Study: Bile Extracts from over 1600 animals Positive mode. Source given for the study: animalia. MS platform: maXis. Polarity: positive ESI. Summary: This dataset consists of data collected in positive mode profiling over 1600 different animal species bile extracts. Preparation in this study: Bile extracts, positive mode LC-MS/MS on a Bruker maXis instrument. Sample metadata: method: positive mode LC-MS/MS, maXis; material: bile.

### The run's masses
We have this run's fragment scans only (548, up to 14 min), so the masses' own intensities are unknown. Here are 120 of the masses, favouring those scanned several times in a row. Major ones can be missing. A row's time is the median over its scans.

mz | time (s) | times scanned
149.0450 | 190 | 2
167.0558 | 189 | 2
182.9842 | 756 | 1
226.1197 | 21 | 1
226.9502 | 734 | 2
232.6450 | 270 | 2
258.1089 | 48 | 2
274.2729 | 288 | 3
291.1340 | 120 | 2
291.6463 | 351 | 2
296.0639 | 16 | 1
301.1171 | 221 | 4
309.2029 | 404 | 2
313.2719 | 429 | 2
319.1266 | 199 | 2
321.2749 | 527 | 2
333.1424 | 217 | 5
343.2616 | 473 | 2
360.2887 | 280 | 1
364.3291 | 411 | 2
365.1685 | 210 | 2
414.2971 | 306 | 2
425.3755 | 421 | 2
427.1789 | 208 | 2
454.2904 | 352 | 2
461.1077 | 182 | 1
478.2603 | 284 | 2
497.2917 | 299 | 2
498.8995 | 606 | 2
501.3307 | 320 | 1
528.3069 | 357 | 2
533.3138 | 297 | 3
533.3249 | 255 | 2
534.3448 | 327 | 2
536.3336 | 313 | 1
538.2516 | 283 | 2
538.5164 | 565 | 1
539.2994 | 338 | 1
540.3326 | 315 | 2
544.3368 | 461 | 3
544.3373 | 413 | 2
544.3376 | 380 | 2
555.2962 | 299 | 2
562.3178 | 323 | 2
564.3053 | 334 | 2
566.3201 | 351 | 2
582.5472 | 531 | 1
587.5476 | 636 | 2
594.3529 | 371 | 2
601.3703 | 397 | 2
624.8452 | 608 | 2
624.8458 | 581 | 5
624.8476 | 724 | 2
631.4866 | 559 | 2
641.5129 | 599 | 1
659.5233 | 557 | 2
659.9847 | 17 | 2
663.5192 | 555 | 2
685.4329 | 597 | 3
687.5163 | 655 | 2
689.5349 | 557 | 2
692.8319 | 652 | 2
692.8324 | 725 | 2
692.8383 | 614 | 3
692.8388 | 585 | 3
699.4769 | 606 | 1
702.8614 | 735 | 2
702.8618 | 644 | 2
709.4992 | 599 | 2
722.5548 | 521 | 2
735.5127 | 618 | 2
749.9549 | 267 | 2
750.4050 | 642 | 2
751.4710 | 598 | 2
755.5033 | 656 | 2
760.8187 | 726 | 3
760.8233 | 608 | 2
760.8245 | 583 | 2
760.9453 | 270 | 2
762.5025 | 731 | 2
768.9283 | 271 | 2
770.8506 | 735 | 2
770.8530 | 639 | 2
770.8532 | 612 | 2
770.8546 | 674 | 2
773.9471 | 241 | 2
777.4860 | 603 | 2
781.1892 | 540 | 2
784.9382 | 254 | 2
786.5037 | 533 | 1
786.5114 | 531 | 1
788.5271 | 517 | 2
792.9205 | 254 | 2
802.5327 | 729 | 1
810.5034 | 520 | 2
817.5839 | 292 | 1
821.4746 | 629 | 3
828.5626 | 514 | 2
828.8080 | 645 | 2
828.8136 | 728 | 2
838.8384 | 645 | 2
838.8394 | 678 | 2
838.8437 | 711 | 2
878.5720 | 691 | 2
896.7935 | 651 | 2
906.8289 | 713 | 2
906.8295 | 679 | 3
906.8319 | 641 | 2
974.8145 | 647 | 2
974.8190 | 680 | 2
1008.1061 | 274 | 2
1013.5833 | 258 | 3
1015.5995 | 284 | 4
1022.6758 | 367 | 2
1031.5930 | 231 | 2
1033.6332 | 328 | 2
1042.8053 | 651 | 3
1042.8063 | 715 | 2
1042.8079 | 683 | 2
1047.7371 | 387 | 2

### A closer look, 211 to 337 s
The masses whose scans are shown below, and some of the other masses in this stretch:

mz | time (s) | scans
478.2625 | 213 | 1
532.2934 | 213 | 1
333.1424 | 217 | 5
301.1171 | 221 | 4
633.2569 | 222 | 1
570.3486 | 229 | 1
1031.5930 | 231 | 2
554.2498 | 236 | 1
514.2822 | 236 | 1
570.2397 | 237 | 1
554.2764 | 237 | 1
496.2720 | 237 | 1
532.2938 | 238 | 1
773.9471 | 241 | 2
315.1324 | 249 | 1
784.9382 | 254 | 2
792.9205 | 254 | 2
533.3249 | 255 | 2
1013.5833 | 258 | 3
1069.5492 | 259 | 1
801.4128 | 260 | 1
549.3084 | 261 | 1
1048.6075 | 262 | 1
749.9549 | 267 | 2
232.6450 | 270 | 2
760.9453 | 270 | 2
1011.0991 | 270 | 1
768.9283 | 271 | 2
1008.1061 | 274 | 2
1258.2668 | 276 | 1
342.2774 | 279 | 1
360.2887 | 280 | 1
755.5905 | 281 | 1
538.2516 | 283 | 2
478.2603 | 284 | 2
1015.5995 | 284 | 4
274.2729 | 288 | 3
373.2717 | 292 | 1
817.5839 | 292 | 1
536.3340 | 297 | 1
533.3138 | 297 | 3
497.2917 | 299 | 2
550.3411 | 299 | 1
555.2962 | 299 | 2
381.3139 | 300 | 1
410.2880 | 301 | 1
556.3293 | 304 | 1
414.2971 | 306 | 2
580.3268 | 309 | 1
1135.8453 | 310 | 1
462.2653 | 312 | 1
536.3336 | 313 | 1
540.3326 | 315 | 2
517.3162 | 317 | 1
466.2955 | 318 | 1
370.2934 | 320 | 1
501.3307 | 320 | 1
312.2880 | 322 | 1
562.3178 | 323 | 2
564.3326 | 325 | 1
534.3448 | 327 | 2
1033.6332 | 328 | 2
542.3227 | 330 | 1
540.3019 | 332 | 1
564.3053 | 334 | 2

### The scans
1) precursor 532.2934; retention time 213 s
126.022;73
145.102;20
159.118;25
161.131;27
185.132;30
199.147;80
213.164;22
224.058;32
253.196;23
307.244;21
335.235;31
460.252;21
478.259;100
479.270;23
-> C26H46NO8S+; most likely C26H45NO8S as [M+H]+. No structure assigned.
Peak formulas, by exact mass: m/z 126.022 C2H8NO3S+ | m/z 145.102 C11H13+ | m/z 159.118 C12H15+ | m/z 161.131 C12H17+ | m/z 185.132 C14H17+ | m/z 199.147 C15H19+ | m/z 213.164 C16H21+ | m/z 224.058 C7H14NO5S+ | m/z 335.235 C24H31O+ | m/z 460.252 C26H38NO4S+ | m/z 479.270 C23H43O8S+ loss of C3H3N
Candidates for C26H45NO8S [M+H]+, with the chance of each: CC(CC(O)C(=O)NCCS(=O)(=O)O)C1CC(O)C2C3C(O)CC4CC(O)CCC4(C)C3CCC12C, p=12% | CC(CC(O)C(=O)NCCS(=O)(=O)O)C1CCC2C3C(O)C(O)C4CC(O)CCC4(C)C3CCC12C (in silico), p=4% | other, p=84%

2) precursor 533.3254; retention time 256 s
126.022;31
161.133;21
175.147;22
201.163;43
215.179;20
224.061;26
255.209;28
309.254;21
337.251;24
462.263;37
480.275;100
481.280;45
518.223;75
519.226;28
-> Tentatively CC(CC(O)C(=O)NCCS(=O)(=O)O)C1CCC2C3C(O)CC4CC(O)CCC4(C)C3CCC12C (C26H45NO7S, [M+NH4]+).
Peak formulas, by exact mass: m/z 126.022 C2H8NO3S+ | m/z 161.133 C12H17+ | m/z 175.147 C13H19+ | m/z 201.163 C15H21+ | m/z 215.179 C16H23+ | m/z 224.061 C7H14NO5S+ | m/z 309.254 C18H33N2O2+ | m/z 480.275 C26H42NO5S+ loss of 2 H2O + NH3
Candidates for C26H45NO7S [M+NH4]+, with the chance of each: CC(CC(O)C(=O)NCCS(=O)(=O)O)C1CCC2C3C(O)CC4CC(O)CCC4(C)C3CCC12C, p=58% | CC(O)(CCC(=O)NCCS(=O)(=O)O)C1CCC2C3C(O)CC4CC(O)CCC4(C)C3CCC21C (in silico), p=3% | other, p=39%

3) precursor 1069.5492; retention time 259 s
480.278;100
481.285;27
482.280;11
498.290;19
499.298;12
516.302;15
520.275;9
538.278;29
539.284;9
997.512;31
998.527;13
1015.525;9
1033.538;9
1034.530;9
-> Elutes with scan 2, and together they fit one molecule, C26H45NO7S, as [M+NH4]+ there and [2M+K]+ here. The ion is then C52H90KN2O14S2+.
Peak formulas, by exact mass: m/z 998.527 C51H84NO14S2+

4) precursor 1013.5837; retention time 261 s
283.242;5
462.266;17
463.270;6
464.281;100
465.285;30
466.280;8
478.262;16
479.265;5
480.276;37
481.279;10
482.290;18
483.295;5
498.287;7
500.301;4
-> Tentative composition C52H89N2O13S2+. Another ion of the same compound would help confirm this.
Peak formulas, by exact mass: m/z 283.242 C21H31+

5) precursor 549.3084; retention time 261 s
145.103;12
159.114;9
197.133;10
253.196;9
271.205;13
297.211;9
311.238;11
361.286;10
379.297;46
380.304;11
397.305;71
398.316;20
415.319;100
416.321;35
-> C27H49O9S+; most likely C27H48O9S as [M+H]+. No structure assigned. Much of the strong signal is not assigned to this ion.

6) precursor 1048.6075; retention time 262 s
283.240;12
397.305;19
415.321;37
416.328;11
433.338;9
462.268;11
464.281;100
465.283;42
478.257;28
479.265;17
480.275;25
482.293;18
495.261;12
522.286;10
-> Tentative composition C52H94N3O14S2+. Another ion of the same compound would help confirm this.
Peak formulas, by exact mass: m/z 397.305 C22H41N2O4+

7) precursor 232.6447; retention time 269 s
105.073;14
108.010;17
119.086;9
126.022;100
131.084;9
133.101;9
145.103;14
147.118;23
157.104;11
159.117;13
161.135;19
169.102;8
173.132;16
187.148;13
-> No confident formula. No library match.

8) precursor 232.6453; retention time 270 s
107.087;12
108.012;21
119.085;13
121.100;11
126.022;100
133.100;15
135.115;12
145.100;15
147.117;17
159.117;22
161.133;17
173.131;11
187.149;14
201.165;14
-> No confident formula. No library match.

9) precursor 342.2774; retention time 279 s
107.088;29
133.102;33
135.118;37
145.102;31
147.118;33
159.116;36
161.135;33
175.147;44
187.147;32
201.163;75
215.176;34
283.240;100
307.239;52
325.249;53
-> C23H36NO+; most likely C23H39NO3 as [M+H-2H2O]+. No structure assigned. Class: Steroids and steroid derivatives.
Peak formulas, by exact mass: m/z 133.102 C10H13+ | m/z 135.118 C10H15+ | m/z 145.102 C11H13+ | m/z 147.118 C11H15+ | m/z 159.116 C12H15+ | m/z 175.147 C13H19+ | m/z 187.147 C14H19+ | m/z 201.163 C15H21+ | m/z 283.240 C21H31+ loss of C2H5NO | m/z 307.239 C23H31+ loss of H2O + NH3
Candidates for C23H39NO3 [M+H-2H2O]+, with the chance of each: CC(CC(N)=O)C1CCC2C3C(O)CC4CC(O)CCC4(C)C3CCC12C, p=29% | CC(CC(N)=O)C1CCC2C3CCC4CC(O)CCC4(C)C3CC(O)C12C, p=26% | other, p=45%

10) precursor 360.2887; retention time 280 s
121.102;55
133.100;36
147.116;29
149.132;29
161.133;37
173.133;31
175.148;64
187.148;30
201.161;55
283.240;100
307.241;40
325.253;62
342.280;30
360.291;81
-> Elutes with scan 9, and the two masses fit one molecule, C23H39NO3, as [M+H-2H2O]+ there and [M+H-H2O]+ here. Tentatively CC(CC(N)=O)C1CCC2C3C(O)CC4CC(O)CCC4(C)C3CCC12C (C23H39NO3, [M+H-H2O]+). Class: Steroids and steroid derivatives.
Peak formulas, by exact mass: m/z 121.102 C9H13+ | m/z 133.100 C10H13+ | m/z 147.116 C11H15+ | m/z 149.132 C11H17+ | m/z 161.133 C12H17+ | m/z 173.133 C13H17+ | m/z 175.148 C13H19+ | m/z 187.148 C14H19+ | m/z 283.240 C21H31+ loss of C2H7NO2 | m/z 307.241 C23H31+ loss of 2 H2O + NH3 | m/z 325.253 C23H33O+ loss of H2O + NH3 | m/z 342.280 C23H36NO+ loss of H2O | m/z 360.291 C23H38NO2+ (precursor)
Candidates for C23H39NO3 [M+H-H2O]+, with the chance of each: CC(CC(N)=O)C1CCC2C3C(O)CC4CC(O)CCC4(C)C3CCC12C, p=63% | CC(CC(N)=O)C1CCC2C3CCC4CC(O)CCC4(C)C3CC(O)C12C, p=7% | other, p=30%

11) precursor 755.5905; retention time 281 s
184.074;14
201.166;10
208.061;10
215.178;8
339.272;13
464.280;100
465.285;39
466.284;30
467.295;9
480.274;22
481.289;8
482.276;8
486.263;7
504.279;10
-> Composition C46H79N2O6+; not identified further. A better scan would help confirm this. Much of the strong signal is not assigned to this ion.

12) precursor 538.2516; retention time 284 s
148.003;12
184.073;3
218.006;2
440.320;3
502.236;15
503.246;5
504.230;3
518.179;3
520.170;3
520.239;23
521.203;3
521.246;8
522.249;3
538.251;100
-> Neutral losses: 2 H2O to 502.236. Formula candidates: C27H42NO6P2+ 0.73; C29H36N3O7+ 0.27. The first would be C27H41NO6P2 as [M+H]+. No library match.

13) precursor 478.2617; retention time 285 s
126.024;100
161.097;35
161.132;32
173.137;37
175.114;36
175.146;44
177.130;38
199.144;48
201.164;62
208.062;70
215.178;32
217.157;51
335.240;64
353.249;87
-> C26H40NO5S+; most likely C26H43NO7S as [M+H-2H2O]+. No structure assigned.
Peak formulas, by exact mass: m/z 161.097 C11H13O+ | m/z 161.132 C12H17+ | m/z 173.137 C10H21S+ | m/z 175.114 C9H19OS+ | m/z 177.130 C9H21OS+ | m/z 201.164 C15H21+ | m/z 215.178 C16H23+ | m/z 217.157 C15H21O+

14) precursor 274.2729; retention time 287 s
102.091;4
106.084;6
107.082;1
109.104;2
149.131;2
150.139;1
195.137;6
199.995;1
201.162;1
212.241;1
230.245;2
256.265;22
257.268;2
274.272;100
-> C16H36NO2+; most likely C16H35NO2 as [M+H]+. No structure assigned.
Peak formulas, by exact mass: m/z 102.091 C5H12NO+ | m/z 149.131 C11H17+ | m/z 256.265 C16H34NO+ loss of H2O | m/z 274.272 C16H36NO2+ (precursor)
Candidates, with the chance of each: Palmitic acid, CCCCCCCCCCCCCCCC(=O)O as [M+NH4]+, p=11% | Lauryldiethanolamine, CCCCCCCCCCCCN(CCO)CCO as [M+H]+, p=5% | other, p=84%

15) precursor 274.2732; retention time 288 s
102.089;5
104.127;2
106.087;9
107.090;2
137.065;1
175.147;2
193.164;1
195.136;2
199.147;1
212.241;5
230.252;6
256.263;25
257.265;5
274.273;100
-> C16H36NO2+; most likely C16H35NO2 as [M+H]+. No structure assigned. A better scan would help confirm this.
Peak formulas, by exact mass: m/z 106.087 C4H12NO2+ | m/z 256.263 C16H34NO+ loss of H2O | m/z 274.273 C16H36NO2+ (precursor)

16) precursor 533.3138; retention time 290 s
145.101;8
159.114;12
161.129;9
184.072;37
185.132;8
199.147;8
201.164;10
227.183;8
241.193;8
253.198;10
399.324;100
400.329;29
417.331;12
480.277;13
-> No confident formula. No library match.

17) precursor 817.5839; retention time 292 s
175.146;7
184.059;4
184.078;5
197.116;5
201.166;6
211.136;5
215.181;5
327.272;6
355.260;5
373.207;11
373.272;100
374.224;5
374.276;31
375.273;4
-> Tentative composition C48H81O10+.
Peak formulas, by exact mass: m/z 197.116 C11H17O3+ | m/z 215.181 C16H23+ | m/z 355.260 C24H35O2+ | m/z 373.207 C15H33O10+ | m/z 373.272 C24H37O3+ | m/z 375.273 C20H39O6+

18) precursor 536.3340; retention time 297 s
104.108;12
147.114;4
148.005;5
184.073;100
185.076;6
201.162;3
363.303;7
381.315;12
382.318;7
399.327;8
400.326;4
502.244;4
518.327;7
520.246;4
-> Tentative composition C26H51NO8P+.
Peak formulas, by exact mass: m/z 104.108 C5H14NO+ | m/z 184.073 C5H15NO4P+ | m/z 363.303 C20H44O3P+ | m/z 381.315 C20H46O4P+ | m/z 518.327 C26H49NO7P+ loss of H2O

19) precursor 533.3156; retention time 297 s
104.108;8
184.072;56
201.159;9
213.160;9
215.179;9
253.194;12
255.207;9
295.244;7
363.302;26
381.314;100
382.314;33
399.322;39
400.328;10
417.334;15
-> Fragments with one fitting formula: 104.108 C5H14NO+. No confident formula. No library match.

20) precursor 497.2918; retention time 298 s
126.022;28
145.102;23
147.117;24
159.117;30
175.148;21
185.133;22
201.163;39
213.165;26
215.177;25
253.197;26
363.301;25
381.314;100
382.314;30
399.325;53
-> Composition C27H45O6S+; not identified further. Class: Steroids and steroid derivatives.
Peak formulas, by exact mass: m/z 145.102 C11H13+ | m/z 147.117 C11H15+ | m/z 159.117 C12H15+ | m/z 175.148 C13H19+ | m/z 185.133 C14H17+ | m/z 201.163 C15H21+ | m/z 213.165 C16H21+ | m/z 399.325 C27H43O2+ loss of H2O4S

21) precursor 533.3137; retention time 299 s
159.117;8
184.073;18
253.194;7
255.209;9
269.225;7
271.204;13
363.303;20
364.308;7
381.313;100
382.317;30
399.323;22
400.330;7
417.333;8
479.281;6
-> Composition C27H49O8S+; not identified further. Much of the strong signal is not assigned to this ion.

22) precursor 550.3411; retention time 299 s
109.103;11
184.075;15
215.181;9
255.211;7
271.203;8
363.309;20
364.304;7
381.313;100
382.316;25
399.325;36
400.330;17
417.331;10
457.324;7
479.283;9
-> Composition C27H52NO8S+; not identified further.

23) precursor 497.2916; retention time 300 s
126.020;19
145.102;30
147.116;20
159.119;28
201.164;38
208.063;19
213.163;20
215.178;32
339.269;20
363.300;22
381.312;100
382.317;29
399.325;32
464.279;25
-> Composition C27H45O6S+; not identified further.
Peak formulas, by exact mass: m/z 145.102 C11H13+ | m/z 147.116 C11H15+ | m/z 159.119 C9H19S+ | m/z 201.164 C15H21+ | m/z 213.163 C16H21+ | m/z 215.178 C16H23+ | m/z 399.325 C27H43O2+ loss of H2O4S

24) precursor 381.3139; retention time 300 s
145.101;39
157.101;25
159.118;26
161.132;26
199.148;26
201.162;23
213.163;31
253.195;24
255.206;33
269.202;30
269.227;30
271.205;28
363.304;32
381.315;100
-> Tentative composition C27H41O+.
Peak formulas, by exact mass: m/z 145.101 C11H13+ | m/z 157.101 C12H13+ | m/z 159.118 C12H15+ | m/z 161.132 C12H17+ | m/z 199.148 C15H19+ | m/z 213.163 C16H21+ | m/z 253.195 C19H25+ | m/z 269.227 C20H29+ | m/z 271.205 C19H27O+ | m/z 363.304 C27H39+ loss of H2O | m/z 381.315 C27H41O+ (precursor)

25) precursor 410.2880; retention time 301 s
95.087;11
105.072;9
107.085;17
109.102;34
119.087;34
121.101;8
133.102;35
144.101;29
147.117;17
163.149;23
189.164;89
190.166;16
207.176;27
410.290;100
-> C23H40NO5+; most likely C23H39NO5 as [M+H]+. No structure assigned.
Peak formulas, by exact mass: m/z 107.085 C8H11+ | m/z 109.102 C8H13+ | m/z 119.087 C9H11+ | m/z 121.101 C9H13+ | m/z 133.102 C10H13+ | m/z 144.101 C7H14NO2+ | m/z 147.117 C11H15+ | m/z 163.149 C12H19+ | m/z 189.164 C14H21+ | m/z 207.176 C14H23O+ | m/z 410.290 C23H40NO5+ (precursor)

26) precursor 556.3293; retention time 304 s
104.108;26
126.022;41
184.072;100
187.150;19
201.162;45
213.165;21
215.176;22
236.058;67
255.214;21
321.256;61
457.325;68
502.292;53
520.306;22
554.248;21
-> Fragments with one fitting formula: 104.108 C5H14NO+. No confident formula. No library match.

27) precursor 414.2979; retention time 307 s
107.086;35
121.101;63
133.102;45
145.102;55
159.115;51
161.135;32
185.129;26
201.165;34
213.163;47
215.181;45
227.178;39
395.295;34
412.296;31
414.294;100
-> Fragments with one fitting formula: 121.101 C9H13+, 107.086 C8H11+. No confident formula. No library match.

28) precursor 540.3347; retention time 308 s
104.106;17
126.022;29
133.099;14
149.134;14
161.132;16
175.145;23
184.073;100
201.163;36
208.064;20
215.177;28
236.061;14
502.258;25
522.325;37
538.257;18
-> Neutral losses: H2O to 522.325. Fragments with one fitting formula: 104.106 C5H14NO+. No confident formula. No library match.

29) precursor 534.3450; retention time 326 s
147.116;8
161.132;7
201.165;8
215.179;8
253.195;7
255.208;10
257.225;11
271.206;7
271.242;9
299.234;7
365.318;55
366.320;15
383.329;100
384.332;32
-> Tentative composition C27H52NO7S+.

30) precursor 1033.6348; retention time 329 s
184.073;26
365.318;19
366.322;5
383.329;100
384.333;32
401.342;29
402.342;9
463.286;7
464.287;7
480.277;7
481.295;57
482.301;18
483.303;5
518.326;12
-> Tentative composition C54H97O14S2+.
Peak formulas, by exact mass: m/z 365.318 C27H41+ | m/z 383.329 C27H43O+

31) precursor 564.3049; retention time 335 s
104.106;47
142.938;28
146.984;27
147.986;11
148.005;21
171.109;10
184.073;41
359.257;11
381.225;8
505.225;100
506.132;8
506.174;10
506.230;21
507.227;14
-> Tentative composition C28H48NNaO7P+.

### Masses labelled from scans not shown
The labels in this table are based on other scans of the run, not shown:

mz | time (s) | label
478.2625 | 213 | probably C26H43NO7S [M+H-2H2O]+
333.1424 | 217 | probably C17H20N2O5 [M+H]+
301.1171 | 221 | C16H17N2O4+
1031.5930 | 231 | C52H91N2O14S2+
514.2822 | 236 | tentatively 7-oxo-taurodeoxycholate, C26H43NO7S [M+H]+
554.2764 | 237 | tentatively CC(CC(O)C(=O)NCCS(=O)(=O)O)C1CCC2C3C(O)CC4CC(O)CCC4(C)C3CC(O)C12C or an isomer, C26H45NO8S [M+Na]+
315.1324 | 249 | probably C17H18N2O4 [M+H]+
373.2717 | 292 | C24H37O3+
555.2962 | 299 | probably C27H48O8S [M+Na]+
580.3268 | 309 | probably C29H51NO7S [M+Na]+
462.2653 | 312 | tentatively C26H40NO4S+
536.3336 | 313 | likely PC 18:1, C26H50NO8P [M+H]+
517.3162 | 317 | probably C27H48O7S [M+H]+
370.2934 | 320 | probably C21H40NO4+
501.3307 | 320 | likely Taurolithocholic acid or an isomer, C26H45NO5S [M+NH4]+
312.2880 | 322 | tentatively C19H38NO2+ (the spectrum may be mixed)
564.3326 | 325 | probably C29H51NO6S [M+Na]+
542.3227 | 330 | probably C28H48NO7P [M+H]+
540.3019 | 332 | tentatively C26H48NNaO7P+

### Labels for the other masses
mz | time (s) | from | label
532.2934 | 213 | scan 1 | probably C26H45NO8S [M+H]+
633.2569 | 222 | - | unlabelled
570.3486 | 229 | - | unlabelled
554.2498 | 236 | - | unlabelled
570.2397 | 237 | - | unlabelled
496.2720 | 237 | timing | probably [M+H-H2O]+ of the molecule that gives 514.2822 (tentatively 7-oxo-taurodeoxycholate)
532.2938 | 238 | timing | probably [M+H]+ of the molecule that gives 554.2764 (C26H45NO8S)
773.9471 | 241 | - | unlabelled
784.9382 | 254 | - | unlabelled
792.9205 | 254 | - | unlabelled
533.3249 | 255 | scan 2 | tentatively CC(CC(O)C(=O)NCCS(=O)(=O)O)C1CCC2C3C(O)CC4CC(O)CCC4(C)C3CCC12C, C26H45NO7S [M+NH4]+
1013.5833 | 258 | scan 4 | tentatively C52H89N2O13S2+
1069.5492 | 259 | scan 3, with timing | probably [2M+K]+ of the molecule that gives 533.3249 (C26H45NO7S)
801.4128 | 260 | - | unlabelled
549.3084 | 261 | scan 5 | probably C27H48O9S [M+H]+ (the spectrum may be mixed)
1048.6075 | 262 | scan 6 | tentatively C52H94N3O14S2+
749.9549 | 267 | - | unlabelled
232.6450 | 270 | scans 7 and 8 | unlabelled
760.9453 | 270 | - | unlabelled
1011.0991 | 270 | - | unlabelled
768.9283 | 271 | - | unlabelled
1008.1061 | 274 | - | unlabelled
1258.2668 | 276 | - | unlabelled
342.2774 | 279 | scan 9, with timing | probably [M+H-2H2O]+ of the molecule that gives 360.2887 (C23H39NO3)
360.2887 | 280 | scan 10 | tentatively CC(CC(N)=O)C1CCC2C3C(O)CC4CC(O)CCC4(C)C3CCC12C, C23H39NO3 [M+H-H2O]+
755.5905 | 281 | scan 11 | probably C46H79N2O6+ (the spectrum may be mixed)
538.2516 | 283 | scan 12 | unlabelled
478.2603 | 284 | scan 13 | probably C26H43NO7S [M+H-2H2O]+
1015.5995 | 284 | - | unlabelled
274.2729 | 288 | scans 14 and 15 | probably C16H35NO2 [M+H]+
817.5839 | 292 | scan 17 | tentatively C48H81O10+
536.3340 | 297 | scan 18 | tentatively C26H51NO8P+
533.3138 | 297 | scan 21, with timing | probably [M+H]+ of the molecule that gives 555.2962 (C27H48O8S)
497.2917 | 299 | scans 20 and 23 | C27H45O6S+
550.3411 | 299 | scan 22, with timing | probably [M+NH4]+ of the molecule that gives 555.2962 (C27H48O8S)
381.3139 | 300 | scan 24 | tentatively C27H41O+
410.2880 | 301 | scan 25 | probably C23H39NO5 [M+H]+
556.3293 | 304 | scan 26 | unlabelled
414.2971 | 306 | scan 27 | unlabelled
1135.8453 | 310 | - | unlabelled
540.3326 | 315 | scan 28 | unlabelled
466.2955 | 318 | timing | probably [M+H-H2O]+ of the molecule that gives 501.3307 (likely Taurolithocholic acid or an isomer)
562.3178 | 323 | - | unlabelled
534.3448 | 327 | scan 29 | tentatively C27H52NO7S+
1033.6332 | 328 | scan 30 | tentatively C54H97O14S2+
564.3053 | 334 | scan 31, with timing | probably [M+Na]+ of the molecule that gives 542.3227 (C28H48NO7P)

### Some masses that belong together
- At 236 s, 2 masses probably come from one molecule, tentatively 7-oxo-taurodeoxycholate (C26H43NO7S): 514.2822 [M+H]+ and 496.2720 [M+H-H2O]+.
- At 237 s, 2 masses probably come from one molecule, tentatively CC(CC(O)C(=O)NCCS(=O)(=O)O)C1CCC2C3C(O)CC4CC(O)CCC4(C)C3CC(O)C12C or an isomer (C26H45NO8S): 554.2764 [M+Na]+ and 532.2938 [M+H]+.
- At 255 s, 2 masses probably come from one molecule, tentatively CC(CC(O)C(=O)NCCS(=O)(=O)O)C1CCC2C3C(O)CC4CC(O)CCC4(C)C3CCC12C (C26H45NO7S): 533.3249 [M+NH4]+ and 1069.5492 [2M+K]+.
- At 280 s, 2 masses probably come from one molecule, tentatively CC(CC(N)=O)C1CCC2C3C(O)CC4CC(O)CCC4(C)C3CCC12C (C23H39NO3): 360.2887 [M+H-H2O]+ and 342.2774 [M+H-2H2O]+.
- At 299 s, 3 masses probably come from one molecule, C27H48O8S: 555.2962 [M+Na]+, 533.3138 [M+H]+ and 550.3411 [M+NH4]+.
- At 320 s, 2 masses probably come from one molecule, likely Taurolithocholic acid or an isomer (C26H45NO5S): 501.3307 [M+NH4]+ and 466.2955 [M+H-H2O]+.
- At 330 s, 2 masses probably come from one molecule, C28H48NO7P: 542.3227 [M+H]+ and 564.3053 [M+Na]+.